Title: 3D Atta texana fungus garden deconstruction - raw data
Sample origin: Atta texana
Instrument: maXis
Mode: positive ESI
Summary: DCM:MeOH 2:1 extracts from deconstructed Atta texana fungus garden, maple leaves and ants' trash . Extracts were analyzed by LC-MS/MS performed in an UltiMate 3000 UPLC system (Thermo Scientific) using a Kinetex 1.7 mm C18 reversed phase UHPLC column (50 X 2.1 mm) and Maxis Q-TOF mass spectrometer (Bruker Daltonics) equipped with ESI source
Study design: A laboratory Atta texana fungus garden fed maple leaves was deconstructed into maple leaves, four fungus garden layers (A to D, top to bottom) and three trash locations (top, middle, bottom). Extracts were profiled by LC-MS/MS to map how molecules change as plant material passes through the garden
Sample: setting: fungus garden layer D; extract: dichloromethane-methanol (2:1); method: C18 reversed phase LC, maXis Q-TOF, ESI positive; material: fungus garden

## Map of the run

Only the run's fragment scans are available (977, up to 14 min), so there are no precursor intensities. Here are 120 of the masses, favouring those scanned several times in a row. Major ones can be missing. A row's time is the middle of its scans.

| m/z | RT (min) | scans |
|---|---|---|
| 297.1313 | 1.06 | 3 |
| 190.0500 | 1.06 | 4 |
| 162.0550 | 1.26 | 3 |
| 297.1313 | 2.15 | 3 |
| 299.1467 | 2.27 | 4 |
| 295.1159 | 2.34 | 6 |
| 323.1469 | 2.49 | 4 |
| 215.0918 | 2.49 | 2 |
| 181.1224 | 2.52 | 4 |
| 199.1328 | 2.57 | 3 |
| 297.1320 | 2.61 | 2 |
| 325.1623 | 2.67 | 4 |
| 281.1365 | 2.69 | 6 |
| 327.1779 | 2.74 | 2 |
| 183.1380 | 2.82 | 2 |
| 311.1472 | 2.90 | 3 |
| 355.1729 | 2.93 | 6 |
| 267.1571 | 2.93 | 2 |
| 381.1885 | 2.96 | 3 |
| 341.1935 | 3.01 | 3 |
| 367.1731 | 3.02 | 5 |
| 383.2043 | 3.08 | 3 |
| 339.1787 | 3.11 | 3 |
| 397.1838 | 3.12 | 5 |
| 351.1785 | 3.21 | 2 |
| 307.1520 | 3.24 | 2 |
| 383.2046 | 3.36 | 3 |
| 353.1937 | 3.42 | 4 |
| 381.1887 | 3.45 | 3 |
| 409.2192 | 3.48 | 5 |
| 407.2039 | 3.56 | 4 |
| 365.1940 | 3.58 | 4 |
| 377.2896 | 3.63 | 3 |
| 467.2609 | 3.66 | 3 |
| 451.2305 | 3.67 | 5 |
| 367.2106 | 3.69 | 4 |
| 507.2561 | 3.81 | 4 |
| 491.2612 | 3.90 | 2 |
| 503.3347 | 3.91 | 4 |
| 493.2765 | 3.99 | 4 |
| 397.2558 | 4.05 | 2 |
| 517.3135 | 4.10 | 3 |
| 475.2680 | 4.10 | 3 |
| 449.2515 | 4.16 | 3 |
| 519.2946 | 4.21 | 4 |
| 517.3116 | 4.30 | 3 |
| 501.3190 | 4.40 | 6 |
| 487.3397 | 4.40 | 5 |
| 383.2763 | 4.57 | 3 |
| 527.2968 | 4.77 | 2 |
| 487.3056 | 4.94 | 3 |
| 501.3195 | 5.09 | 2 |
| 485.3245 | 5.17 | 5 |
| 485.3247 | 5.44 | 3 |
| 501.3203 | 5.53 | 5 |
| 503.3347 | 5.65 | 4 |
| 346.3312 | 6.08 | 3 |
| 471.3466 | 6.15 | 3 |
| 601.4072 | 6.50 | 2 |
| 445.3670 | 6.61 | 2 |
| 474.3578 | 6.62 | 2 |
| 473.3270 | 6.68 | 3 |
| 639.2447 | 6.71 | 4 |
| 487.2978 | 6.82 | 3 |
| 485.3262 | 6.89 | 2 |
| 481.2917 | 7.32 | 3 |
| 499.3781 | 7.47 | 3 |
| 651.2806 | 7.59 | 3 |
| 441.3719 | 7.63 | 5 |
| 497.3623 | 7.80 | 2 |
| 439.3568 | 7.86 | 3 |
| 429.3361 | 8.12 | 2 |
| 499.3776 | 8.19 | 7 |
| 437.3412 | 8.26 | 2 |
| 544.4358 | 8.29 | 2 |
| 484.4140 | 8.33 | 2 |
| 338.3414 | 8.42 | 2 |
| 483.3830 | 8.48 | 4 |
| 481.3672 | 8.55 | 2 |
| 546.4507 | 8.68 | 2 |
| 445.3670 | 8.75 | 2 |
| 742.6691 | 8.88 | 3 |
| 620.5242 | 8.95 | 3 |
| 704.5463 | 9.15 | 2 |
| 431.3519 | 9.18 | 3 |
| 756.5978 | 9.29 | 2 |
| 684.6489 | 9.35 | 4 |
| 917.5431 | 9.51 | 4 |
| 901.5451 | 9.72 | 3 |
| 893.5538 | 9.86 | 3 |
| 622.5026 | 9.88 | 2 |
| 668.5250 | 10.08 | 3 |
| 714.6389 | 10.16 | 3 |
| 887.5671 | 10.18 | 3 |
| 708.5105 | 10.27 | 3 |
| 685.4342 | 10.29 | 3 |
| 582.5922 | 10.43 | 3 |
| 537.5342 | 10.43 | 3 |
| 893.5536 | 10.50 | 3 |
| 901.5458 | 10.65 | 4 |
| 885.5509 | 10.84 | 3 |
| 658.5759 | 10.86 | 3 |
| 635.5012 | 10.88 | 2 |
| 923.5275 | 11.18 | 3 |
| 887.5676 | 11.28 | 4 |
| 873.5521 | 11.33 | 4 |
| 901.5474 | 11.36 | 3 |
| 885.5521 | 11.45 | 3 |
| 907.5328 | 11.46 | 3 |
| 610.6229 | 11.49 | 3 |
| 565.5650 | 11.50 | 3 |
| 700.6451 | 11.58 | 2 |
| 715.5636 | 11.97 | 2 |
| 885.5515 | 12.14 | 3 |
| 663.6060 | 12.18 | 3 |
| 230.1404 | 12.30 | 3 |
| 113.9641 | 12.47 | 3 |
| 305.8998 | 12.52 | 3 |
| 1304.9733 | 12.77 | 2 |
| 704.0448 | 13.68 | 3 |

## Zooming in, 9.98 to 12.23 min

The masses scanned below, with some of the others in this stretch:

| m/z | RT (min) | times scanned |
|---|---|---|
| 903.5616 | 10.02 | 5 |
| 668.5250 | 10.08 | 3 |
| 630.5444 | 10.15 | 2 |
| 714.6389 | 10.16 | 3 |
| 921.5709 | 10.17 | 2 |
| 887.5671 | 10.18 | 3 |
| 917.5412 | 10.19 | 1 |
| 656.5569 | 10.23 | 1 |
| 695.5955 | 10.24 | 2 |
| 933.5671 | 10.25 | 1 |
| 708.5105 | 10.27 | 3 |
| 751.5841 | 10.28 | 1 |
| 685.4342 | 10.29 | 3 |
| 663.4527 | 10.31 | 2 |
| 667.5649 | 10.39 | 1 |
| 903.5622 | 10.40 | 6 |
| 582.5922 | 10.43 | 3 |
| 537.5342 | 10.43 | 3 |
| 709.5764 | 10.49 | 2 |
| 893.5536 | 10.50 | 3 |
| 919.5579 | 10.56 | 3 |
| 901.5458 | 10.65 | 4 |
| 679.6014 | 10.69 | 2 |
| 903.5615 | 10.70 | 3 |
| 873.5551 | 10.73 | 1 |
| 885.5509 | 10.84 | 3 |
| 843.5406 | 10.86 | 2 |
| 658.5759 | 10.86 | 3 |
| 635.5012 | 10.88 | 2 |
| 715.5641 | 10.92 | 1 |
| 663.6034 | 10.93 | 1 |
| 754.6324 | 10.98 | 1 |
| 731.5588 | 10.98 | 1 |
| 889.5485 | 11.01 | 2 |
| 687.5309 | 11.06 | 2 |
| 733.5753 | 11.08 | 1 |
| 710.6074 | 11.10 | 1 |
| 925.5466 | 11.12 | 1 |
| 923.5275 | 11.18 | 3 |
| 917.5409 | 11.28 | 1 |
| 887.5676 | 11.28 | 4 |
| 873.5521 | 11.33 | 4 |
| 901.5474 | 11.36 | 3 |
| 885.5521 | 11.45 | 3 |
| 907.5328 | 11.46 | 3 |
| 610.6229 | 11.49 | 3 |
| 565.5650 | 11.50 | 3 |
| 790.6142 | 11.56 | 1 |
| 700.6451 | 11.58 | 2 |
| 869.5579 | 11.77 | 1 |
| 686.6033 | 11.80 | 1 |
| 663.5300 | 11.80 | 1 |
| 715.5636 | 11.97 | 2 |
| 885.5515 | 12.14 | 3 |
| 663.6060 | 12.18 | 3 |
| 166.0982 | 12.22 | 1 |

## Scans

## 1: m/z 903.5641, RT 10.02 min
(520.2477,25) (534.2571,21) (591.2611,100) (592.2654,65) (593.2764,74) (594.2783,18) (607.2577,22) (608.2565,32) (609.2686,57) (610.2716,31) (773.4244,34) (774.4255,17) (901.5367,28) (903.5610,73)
Ion C55H75N4O7+, likely [M+H]+ of C55H74N4O7; structure open.
Assigned peaks:
  520.2477 = C34H34NO4+
  534.2571 = C30H36N3O6+
  591.2611 = C35H35N4O5+
  592.2654 = C35H36N4O5+•
  593.2764 = C35H37N4O5+
  607.2577 = C35H35N4O6+
  609.2686 = C35H37N4O6+
  773.4244 = C47H57N4O6+
  774.4255 = C48H58N2O7+•
  903.5610 = precursor

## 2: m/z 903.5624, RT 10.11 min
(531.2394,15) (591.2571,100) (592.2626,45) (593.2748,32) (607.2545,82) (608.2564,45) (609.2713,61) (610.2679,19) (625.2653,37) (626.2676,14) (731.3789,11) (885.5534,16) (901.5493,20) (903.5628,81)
Ion C55H75N4O7+, likely [M+H]+ of C55H74N4O7; structure open.
Chance of each structure for C55H74N4O7 [M+H]+:
  C=Cc1c(C)c2cc3nc(c4c5nc(cc6[nH]c(cc1[nH]2)c(C)c6CC)C(C)=C5C(=O)OC4(O)C(=O)OC)C(CCC(=O)OCC=C(C)CCCC(C)CCCC(C)CCCC(C)C)C3C 9%
  CCC1=C(C)C2=NC1=CC1=C(C)C3=C(O)C(O)(C(=O)OC)C(=C4NC(=CC5=NC(=C2)C(C(C)=O)=C5C)C(C)C4CCC(=O)OCC=C(C)CCCC(C)CCCC(C)CCCC(C)C)C3=N1 6%
  other 85%
Assigned peaks:
  591.2571 = C35H35N4O5+
  593.2748 = C35H37N4O5+
  607.2545 = C35H35N4O6+
  609.2713 = C35H37N4O6+
  610.2679 = C36H38N2O7+•
  625.2653 = C35H37N4O7+
  731.3789 = C44H51N4O6+
  885.5534 = C55H73N4O6+ (H2O lost)
  903.5628 = precursor

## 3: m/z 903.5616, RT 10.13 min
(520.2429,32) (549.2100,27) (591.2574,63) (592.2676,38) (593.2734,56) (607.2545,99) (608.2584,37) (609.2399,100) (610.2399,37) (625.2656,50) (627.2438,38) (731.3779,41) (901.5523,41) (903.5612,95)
Ion C55H75N4O7+, likely [M+H]+ of C55H74N4O7; structure open.
Chance of each structure for C55H74N4O7 [M+H]+:
  C=Cc1c(C)c2cc3nc(c4c5nc(cc6[nH]c(cc1[nH]2)c(C)c6CC)C(C)=C5C(=O)OC4(O)C(=O)OC)C(CCC(=O)OCC=C(C)CCCC(C)CCCC(C)CCCC(C)C)C3C 9%
  CCC1=C(C)C2=NC1=CC1=C(C)C3=C(O)C(O)(C(=O)OC)C(=C4NC(=CC5=NC(=C2)C(C(C)=O)=C5C)C(C)C4CCC(=O)OCC=C(C)CCCC(C)CCCC(C)CCCC(C)C)C3=N1 6%
  other 85%
Assigned peaks:
  520.2429 = C29H34N3O6+
  549.2100 = C32H29N4O5+
  591.2574 = C35H35N4O5+
  592.2676 = C37H38NO6+
  593.2734 = C35H37N4O5+
  607.2545 = C35H35N4O6+
  610.2399 = C34H34N4O7+•
  625.2656 = C35H37N4O7+
  731.3779 = C44H51N4O6+
  903.5612 = precursor

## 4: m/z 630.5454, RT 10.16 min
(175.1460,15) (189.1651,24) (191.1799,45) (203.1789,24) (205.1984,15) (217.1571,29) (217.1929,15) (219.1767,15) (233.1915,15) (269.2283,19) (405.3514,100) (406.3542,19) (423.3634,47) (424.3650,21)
Unknown.

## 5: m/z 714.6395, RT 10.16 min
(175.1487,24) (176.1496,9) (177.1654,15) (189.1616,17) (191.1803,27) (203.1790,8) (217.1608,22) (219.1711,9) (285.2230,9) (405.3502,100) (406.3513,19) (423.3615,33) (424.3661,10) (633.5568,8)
Tentative composition C46H84NO4+. This scan alone may not settle the call. Much of the strong signal is not assigned to this ion.

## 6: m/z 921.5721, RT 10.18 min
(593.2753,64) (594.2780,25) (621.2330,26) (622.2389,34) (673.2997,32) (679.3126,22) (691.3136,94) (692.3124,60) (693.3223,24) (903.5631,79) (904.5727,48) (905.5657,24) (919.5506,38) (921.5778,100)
Tentative composition C55H77N4O8+.
Assigned peaks:
  593.2753 = C35H37N4O5+
  621.2330 = C37H35NO8+•
  622.2389 = C35H34N4O7+•
  679.3126 = C39H43N4O7+
  691.3136 = C42H45NO8+•
  903.5631 = C55H75N4O7+ (H2O lost)
  904.5727 = C55H76N4O7+•
  921.5778 = precursor

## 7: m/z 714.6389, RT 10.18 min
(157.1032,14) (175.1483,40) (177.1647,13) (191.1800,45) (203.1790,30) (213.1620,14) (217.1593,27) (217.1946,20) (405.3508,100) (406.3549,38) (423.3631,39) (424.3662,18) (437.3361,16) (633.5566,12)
Tentative composition C46H84NO4+. This scan alone may not settle the call.

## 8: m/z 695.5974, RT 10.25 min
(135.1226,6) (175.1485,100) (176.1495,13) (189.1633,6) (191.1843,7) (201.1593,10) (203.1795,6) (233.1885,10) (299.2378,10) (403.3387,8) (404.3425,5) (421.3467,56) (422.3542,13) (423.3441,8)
Tentative composition C46H79O4+.
Assigned peaks:
  175.1485 = C13H19+
  189.1633 = C14H21+
  203.1795 = C15H23+
  299.2378 = C21H31O+
  421.3467 = C30H45O+
  422.3542 = C30H46O+•

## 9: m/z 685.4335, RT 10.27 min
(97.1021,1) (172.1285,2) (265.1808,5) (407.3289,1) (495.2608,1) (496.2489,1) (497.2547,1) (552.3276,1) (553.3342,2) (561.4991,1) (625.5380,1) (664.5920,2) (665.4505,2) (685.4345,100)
Tentative composition C42H63NaO4P+. This ion alone may not settle the call.

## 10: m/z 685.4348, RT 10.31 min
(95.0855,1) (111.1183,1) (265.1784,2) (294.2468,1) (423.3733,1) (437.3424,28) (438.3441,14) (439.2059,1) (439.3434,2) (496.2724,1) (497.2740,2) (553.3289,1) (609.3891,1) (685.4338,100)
Tentative composition C42H63NaO4P+. This ion alone may not settle the call.

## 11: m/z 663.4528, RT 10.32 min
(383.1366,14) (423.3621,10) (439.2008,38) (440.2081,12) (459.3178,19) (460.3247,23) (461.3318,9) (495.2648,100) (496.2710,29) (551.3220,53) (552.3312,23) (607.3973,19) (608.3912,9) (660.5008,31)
Likely Tris(2,4-di-tert-butylphenyl)phosphate, CC(C)(C)c1ccc(OP(=O)(Oc2ccc(C(C)(C)C)cc2C(C)(C)C)Oc2ccc(C(C)(C)C)cc2C(C)(C)C)c(C(C)(C)C)c1 (C42H63O4P, [M+H]+).
Chance of each structure for C42H63O4P [M+H]+:
  Tris(2,4-di-tert-butylphenyl)phosphate, CC(C)(C)c1ccc(OP(=O)(Oc2ccc(C(C)(C)C)cc2C(C)(C)C)Oc2ccc(C(C)(C)C)cc2C(C)(C)C)c(C(C)(C)C)c1 79%
  other 21%
Assigned peaks:
  423.3621 = C30H47O+
  439.2008 = C26H32O4P+
  495.2648 = C30H40O4P+

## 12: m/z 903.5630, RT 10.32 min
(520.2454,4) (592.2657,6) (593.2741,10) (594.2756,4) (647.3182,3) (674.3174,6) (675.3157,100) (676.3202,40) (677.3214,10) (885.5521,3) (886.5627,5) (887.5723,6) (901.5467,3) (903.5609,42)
Ion C55H75N4O7+, likely [M+H]+ of C55H74N4O7; structure open. This scan alone may not settle the call.
Chance of each structure for C55H74N4O7 [M+H]+:
  CCC1=C(C)C2=NC1=CC1=C(C)C3=C(O)C(O)(C(=O)OC)C(=C4NC(=CC5=NC(=C2)C(C(C)=O)=C5C)C(C)C4CCC(=O)OCC=C(C)CCCC(C)CCCC(C)CCCC(C)C)C3=N1 5%
  C=Cc1c(C)c2cc3nc(c4c5nc(cc6[nH]c(cc1[nH]2)c(C)c6CC)C(C)=C5C(=O)OC4(O)C(=O)OC)C(CCC(=O)OCC=C(C)CCCC(C)CCCC(C)CCCC(C)C)C3C 5%
  other 90%
Assigned peaks:
  592.2657 = C37H38NO6+
  593.2741 = C35H37N4O5+
  675.3157 = C40H43N4O6+
  903.5609 = precursor

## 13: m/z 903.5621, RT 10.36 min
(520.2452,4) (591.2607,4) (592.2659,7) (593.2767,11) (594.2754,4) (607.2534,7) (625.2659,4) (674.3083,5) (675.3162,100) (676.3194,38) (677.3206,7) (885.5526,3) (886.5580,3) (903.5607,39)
Ion C55H75N4O7+, likely [M+H]+ of C55H74N4O7; structure open. This scan alone may not settle the call.
Chance of each structure for C55H74N4O7 [M+H]+:
  CCC1=C(C)C2=NC1=CC1=C(C)C3=C(O)C(O)(C(=O)OC)C(=C4NC(=CC5=NC(=C2)C(C(C)=O)=C5C)C(C)C4CCC(=O)OCC=C(C)CCCC(C)CCCC(C)CCCC(C)C)C3=N1 5%
  C=Cc1c(C)c2cc3nc(c4c5nc(cc6[nH]c(cc1[nH]2)c(C)c6CC)C(C)=C5C(=O)OC4(O)C(=O)OC)C(CCC(=O)OCC=C(C)CCCC(C)CCCC(C)CCCC(C)C)C3C 5%
  other 90%
Assigned peaks:
  592.2659 = C37H38NO6+
  593.2767 = C35H37N4O5+
  607.2534 = C35H35N4O6+
  625.2659 = C35H37N4O7+
  674.3083 = C42H44NO7+
  675.3162 = C40H43N4O6+
  903.5607 = precursor

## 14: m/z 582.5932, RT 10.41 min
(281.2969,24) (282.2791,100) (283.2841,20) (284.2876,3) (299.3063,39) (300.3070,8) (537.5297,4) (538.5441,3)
Ion C36H76N3O2+, likely [M+NH4]+ of C36H72N2O2; structure open.
Chance of each structure for C36H72N2O2 [M+NH4]+:
  N-[2-(hexadecanoylamino)ethyl]octadecanamide, CCCCCCCCCCCCCCCCCC(=O)NCCNC(=O)CCCCCCCCCCCCCCC 48%
  other 52%
Assigned peaks:
  282.2791 = C18H36NO+
  299.3063 = C18H39N2O+

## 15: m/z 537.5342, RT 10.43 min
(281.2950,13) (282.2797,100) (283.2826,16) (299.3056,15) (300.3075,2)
[M+H]+ of C34H68N2O2; a weak lead is N-[2-(hexadecanoylamino)ethyl]hexadecanamide, CCCCCCCCCCCCCCCC(=O)NCCNC(=O)CCCCCCCCCCCCCCC or something close to it.
Assigned peaks:
  281.2950 = C18H37N2+
  282.2797 = C18H36NO+
  299.3056 = C18H39N2O+

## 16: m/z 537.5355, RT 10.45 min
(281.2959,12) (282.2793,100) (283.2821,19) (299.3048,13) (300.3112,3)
[M+H]+ of C34H68N2O2; a weak lead is N-[2-(hexadecanoylamino)ethyl]hexadecanamide, CCCCCCCCCCCCCCCC(=O)NCCNC(=O)CCCCCCCCCCCCCCC or something close to it.
Assigned peaks:
  281.2959 = C18H37N2+
  282.2793 = C18H36NO+
  299.3048 = C18H39N2O+

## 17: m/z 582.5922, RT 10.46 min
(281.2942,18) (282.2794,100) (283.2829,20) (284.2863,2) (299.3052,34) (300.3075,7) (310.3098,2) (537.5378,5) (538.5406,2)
[M+NH4]+ of C36H72N2O2; probably N-[2-(hexadecanoylamino)ethyl]octadecanamide, CCCCCCCCCCCCCCCCCC(=O)NCCNC(=O)CCCCCCCCCCCCCCC or a near isomer.
Assigned peaks:
  281.2942 = C18H37N2+
  282.2794 = C18H36NO+
  299.3052 = C18H39N2O+

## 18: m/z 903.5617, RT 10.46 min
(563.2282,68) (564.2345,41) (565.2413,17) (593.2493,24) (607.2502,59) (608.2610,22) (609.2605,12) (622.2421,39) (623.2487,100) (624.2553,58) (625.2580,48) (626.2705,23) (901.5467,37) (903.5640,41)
Ion C55H75N4O7+, likely [M+H]+ of C55H74N4O7; structure open.
Chance of each structure for C55H74N4O7 [M+H]+:
  CCC1=C(C)C2=NC1=CC1=C(C)C3=C(O)C(O)(C(=O)OC)C(=C4NC(=CC5=NC(=C2)C(C(C)=O)=C5C)C(C)C4CCC(=O)OCC=C(C)CCCC(C)CCCC(C)CCCC(C)C)C3=N1 7%
  C=Cc1c(C)c2cc3nc(c4c5nc(cc6[nH]c(cc1[nH]2)c(C)c6CC)C(C)=C5C(=O)OC4(O)C(=O)OC)C(CCC(=O)OCC=C(C)CCCC(C)CCCC(C)CCCC(C)C)C3C 6%
  other 87%
Assigned peaks:
  563.2282 = C33H31N4O5+
  564.2345 = C33H32N4O5+•
  565.2413 = C33H33N4O5+
  593.2493 = C35H35N3O6+•
  608.2610 = C37H38NO7+
  609.2605 = C36H37N2O7+
  622.2421 = C35H34N4O7+•
  623.2487 = C35H35N4O7+
  624.2553 = C35H36N4O7+•
  626.2705 = C35H38N4O7+•
  903.5640 = precursor

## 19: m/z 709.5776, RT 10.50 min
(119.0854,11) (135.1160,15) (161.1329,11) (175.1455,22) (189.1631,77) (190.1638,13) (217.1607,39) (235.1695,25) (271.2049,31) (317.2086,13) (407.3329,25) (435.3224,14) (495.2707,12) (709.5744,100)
Ion C46H77O5+, likely [M+H]+ of C46H76O5; structure open.

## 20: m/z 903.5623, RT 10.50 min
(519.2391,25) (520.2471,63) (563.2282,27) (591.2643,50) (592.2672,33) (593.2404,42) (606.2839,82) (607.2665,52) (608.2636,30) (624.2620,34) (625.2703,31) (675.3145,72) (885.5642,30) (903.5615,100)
Tentative composition C55H75N4O7+.
Chance of each structure for C55H74N4O7 [M+H]+:
  C=Cc1c(C)c2cc3nc(c4c5nc(cc6[nH]c(cc1[nH]2)c(C)c6CC)C(C)=C5C(=O)OC4(O)C(=O)OC)C(CCC(=O)OCC=C(C)CCCC(C)CCCC(C)CCCC(C)C)C3C 14%
  other 86%
Assigned peaks:
  520.2471 = C34H34NO4+
  563.2282 = C33H31N4O5+
  592.2672 = C37H38NO6+
  593.2404 = C34H33N4O6+
  606.2839 = C38H40NO6+
  607.2665 = C38H39O7+
  608.2636 = C37H38NO7+
  675.3145 = C40H43N4O6+
  903.5615 = precursor

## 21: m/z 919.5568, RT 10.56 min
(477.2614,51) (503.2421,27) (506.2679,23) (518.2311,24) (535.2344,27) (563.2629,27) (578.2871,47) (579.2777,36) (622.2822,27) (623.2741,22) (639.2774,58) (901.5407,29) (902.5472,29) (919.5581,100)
Tentative composition C55H75N4O8+. This ion alone may not settle the call.
Assigned peaks:
  506.2679 = C34H36NO3+
  518.2311 = C34H32NO4+
  622.2822 = C38H40NO7+
  623.2741 = C37H39N2O7+
  639.2774 = C36H39N4O7+
  919.5581 = precursor

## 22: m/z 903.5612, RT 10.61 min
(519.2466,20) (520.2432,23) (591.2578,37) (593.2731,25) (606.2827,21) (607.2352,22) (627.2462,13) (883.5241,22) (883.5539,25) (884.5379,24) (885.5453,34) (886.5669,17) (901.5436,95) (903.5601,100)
Tentative composition C55H75N4O7+. This scan alone may not settle the call.

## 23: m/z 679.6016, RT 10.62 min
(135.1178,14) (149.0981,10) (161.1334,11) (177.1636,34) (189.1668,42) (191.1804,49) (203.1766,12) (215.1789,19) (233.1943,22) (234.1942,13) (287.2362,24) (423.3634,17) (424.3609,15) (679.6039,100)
Tentative composition C46H79O3+.

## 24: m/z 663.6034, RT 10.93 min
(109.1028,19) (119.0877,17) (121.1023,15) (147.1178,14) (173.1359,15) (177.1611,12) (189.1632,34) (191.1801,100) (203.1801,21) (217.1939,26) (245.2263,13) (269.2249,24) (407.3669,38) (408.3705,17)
The ion is C46H79O2+.
Assigned peaks:
  189.1632 = C14H21+
  191.1801 = C14H23+
  203.1801 = C15H23+
  217.1939 = C16H25+
  245.2263 = C18H29+
  269.2249 = C20H29+
  407.3669 = C30H47+

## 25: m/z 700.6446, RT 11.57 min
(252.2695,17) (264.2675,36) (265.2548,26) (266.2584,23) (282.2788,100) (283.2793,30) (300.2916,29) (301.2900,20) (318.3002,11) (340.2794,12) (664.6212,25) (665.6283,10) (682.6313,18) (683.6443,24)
The ion is C42H86NO6+. Likely class: Sphingolipids.
Assigned peaks:
  252.2695 = C17H34N+
  264.2675 = C18H34N+
  282.2788 = C18H36NO+
  301.2900 = C22H37+
  318.3002 = C18H40NO3+
  664.6212 = C42H82NO4+ (2 H2O lost)
  682.6313 = C42H84NO5+ (H2O lost)

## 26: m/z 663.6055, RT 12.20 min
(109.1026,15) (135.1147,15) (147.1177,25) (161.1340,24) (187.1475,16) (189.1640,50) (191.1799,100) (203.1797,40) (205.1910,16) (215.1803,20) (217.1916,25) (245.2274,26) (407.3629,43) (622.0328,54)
The ion is C46H79O2+.
Assigned peaks:
  147.1177 = C11H15+
  187.1475 = C14H19+
  189.1640 = C14H21+
  191.1799 = C14H23+
  203.1797 = C15H23+
  215.1803 = C16H23+
  245.2274 = C18H29+

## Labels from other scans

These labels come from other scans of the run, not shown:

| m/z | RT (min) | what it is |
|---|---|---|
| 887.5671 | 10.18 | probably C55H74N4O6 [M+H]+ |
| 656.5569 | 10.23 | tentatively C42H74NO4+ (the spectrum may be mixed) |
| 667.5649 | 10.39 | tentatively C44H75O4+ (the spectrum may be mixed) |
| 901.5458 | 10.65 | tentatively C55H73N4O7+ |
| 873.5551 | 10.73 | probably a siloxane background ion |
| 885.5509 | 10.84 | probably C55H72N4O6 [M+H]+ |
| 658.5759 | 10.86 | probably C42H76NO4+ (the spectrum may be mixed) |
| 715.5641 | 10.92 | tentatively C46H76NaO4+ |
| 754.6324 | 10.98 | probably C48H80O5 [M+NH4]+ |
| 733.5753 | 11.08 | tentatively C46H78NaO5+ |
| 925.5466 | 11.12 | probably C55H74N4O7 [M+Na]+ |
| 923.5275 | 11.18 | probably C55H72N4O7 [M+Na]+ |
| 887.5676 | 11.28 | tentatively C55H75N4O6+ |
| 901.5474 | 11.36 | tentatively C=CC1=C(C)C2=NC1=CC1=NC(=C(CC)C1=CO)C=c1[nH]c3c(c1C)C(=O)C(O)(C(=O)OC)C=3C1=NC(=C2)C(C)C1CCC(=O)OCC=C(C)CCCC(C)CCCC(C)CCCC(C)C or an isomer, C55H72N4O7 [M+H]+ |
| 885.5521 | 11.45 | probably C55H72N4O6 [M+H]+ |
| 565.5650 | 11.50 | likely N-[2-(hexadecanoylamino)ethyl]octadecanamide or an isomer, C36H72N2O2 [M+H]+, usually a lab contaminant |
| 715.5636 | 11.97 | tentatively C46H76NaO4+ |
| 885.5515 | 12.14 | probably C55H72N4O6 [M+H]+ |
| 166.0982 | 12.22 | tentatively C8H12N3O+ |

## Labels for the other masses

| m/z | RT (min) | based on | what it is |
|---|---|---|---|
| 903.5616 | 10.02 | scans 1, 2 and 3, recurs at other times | probably C55H74N4O7 [M+H]+ (perhaps background, or a peak's tail) |
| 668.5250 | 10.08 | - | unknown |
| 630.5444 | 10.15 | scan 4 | unknown |
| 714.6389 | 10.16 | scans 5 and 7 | tentatively C46H84NO4+ (the spectrum may be mixed) |
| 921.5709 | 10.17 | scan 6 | tentatively C55H77N4O8+ |
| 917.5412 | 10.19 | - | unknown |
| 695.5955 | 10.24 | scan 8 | tentatively C46H79O4+ |
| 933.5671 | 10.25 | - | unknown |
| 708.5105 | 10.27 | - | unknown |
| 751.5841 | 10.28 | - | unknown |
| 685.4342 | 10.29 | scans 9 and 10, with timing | probably [M+Na]+ of the molecule that gives 663.4527 (likely Tris(2,4-di-tert-butylphenyl)phosphate), usually a lab contaminant |
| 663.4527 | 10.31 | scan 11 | likely Tris(2,4-di-tert-butylphenyl)phosphate, C42H63O4P [M+H]+, usually a lab contaminant |
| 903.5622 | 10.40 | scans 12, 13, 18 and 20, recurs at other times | probably C55H74N4O7 [M+H]+ (perhaps background, or a peak's tail) |
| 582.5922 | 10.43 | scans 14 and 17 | likely N-[2-(hexadecanoylamino)ethyl]octadecanamide or an isomer, C36H72N2O2 [M+NH4]+, usually a lab contaminant |
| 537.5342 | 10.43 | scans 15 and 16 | tentatively N-[2-(hexadecanoylamino)ethyl]hexadecanamide or an isomer, C34H68N2O2 [M+H]+, usually a lab contaminant |
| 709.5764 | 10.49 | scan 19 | probably C46H76O5 [M+H]+ |
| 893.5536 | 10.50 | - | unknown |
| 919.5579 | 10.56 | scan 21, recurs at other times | tentatively C55H75N4O8+ (perhaps background, or a peak's tail) |
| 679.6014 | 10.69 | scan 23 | tentatively C46H79O3+ |
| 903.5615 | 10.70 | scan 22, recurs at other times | tentatively C55H75N4O7+ (perhaps background, or a peak's tail) |
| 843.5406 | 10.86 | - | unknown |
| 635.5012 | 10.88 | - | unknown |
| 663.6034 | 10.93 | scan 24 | C46H79O2+ |
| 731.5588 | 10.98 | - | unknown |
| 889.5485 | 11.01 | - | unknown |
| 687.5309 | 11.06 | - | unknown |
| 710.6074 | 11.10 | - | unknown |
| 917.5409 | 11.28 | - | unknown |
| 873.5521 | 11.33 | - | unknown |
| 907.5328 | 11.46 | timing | probably [M+Na]+ of the molecule that gives 885.5521 (C55H72N4O6) |
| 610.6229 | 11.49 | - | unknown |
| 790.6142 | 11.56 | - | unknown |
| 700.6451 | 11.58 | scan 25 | C42H86NO6+ |
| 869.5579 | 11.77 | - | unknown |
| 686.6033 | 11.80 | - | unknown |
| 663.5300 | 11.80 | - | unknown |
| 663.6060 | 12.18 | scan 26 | C46H79O2+ |

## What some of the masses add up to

- At 10.31 min, 2 masses probably come from one molecule, likely Tris(2,4-di-tert-butylphenyl)phosphate (C42H63O4P), usually a lab contaminant: 663.4527 [M+H]+ and 685.4342 [M+Na]+.
- At 11.45 min, 2 masses probably come from one molecule, C55H72N4O6: 885.5521 [M+H]+ and 907.5328 [M+Na]+.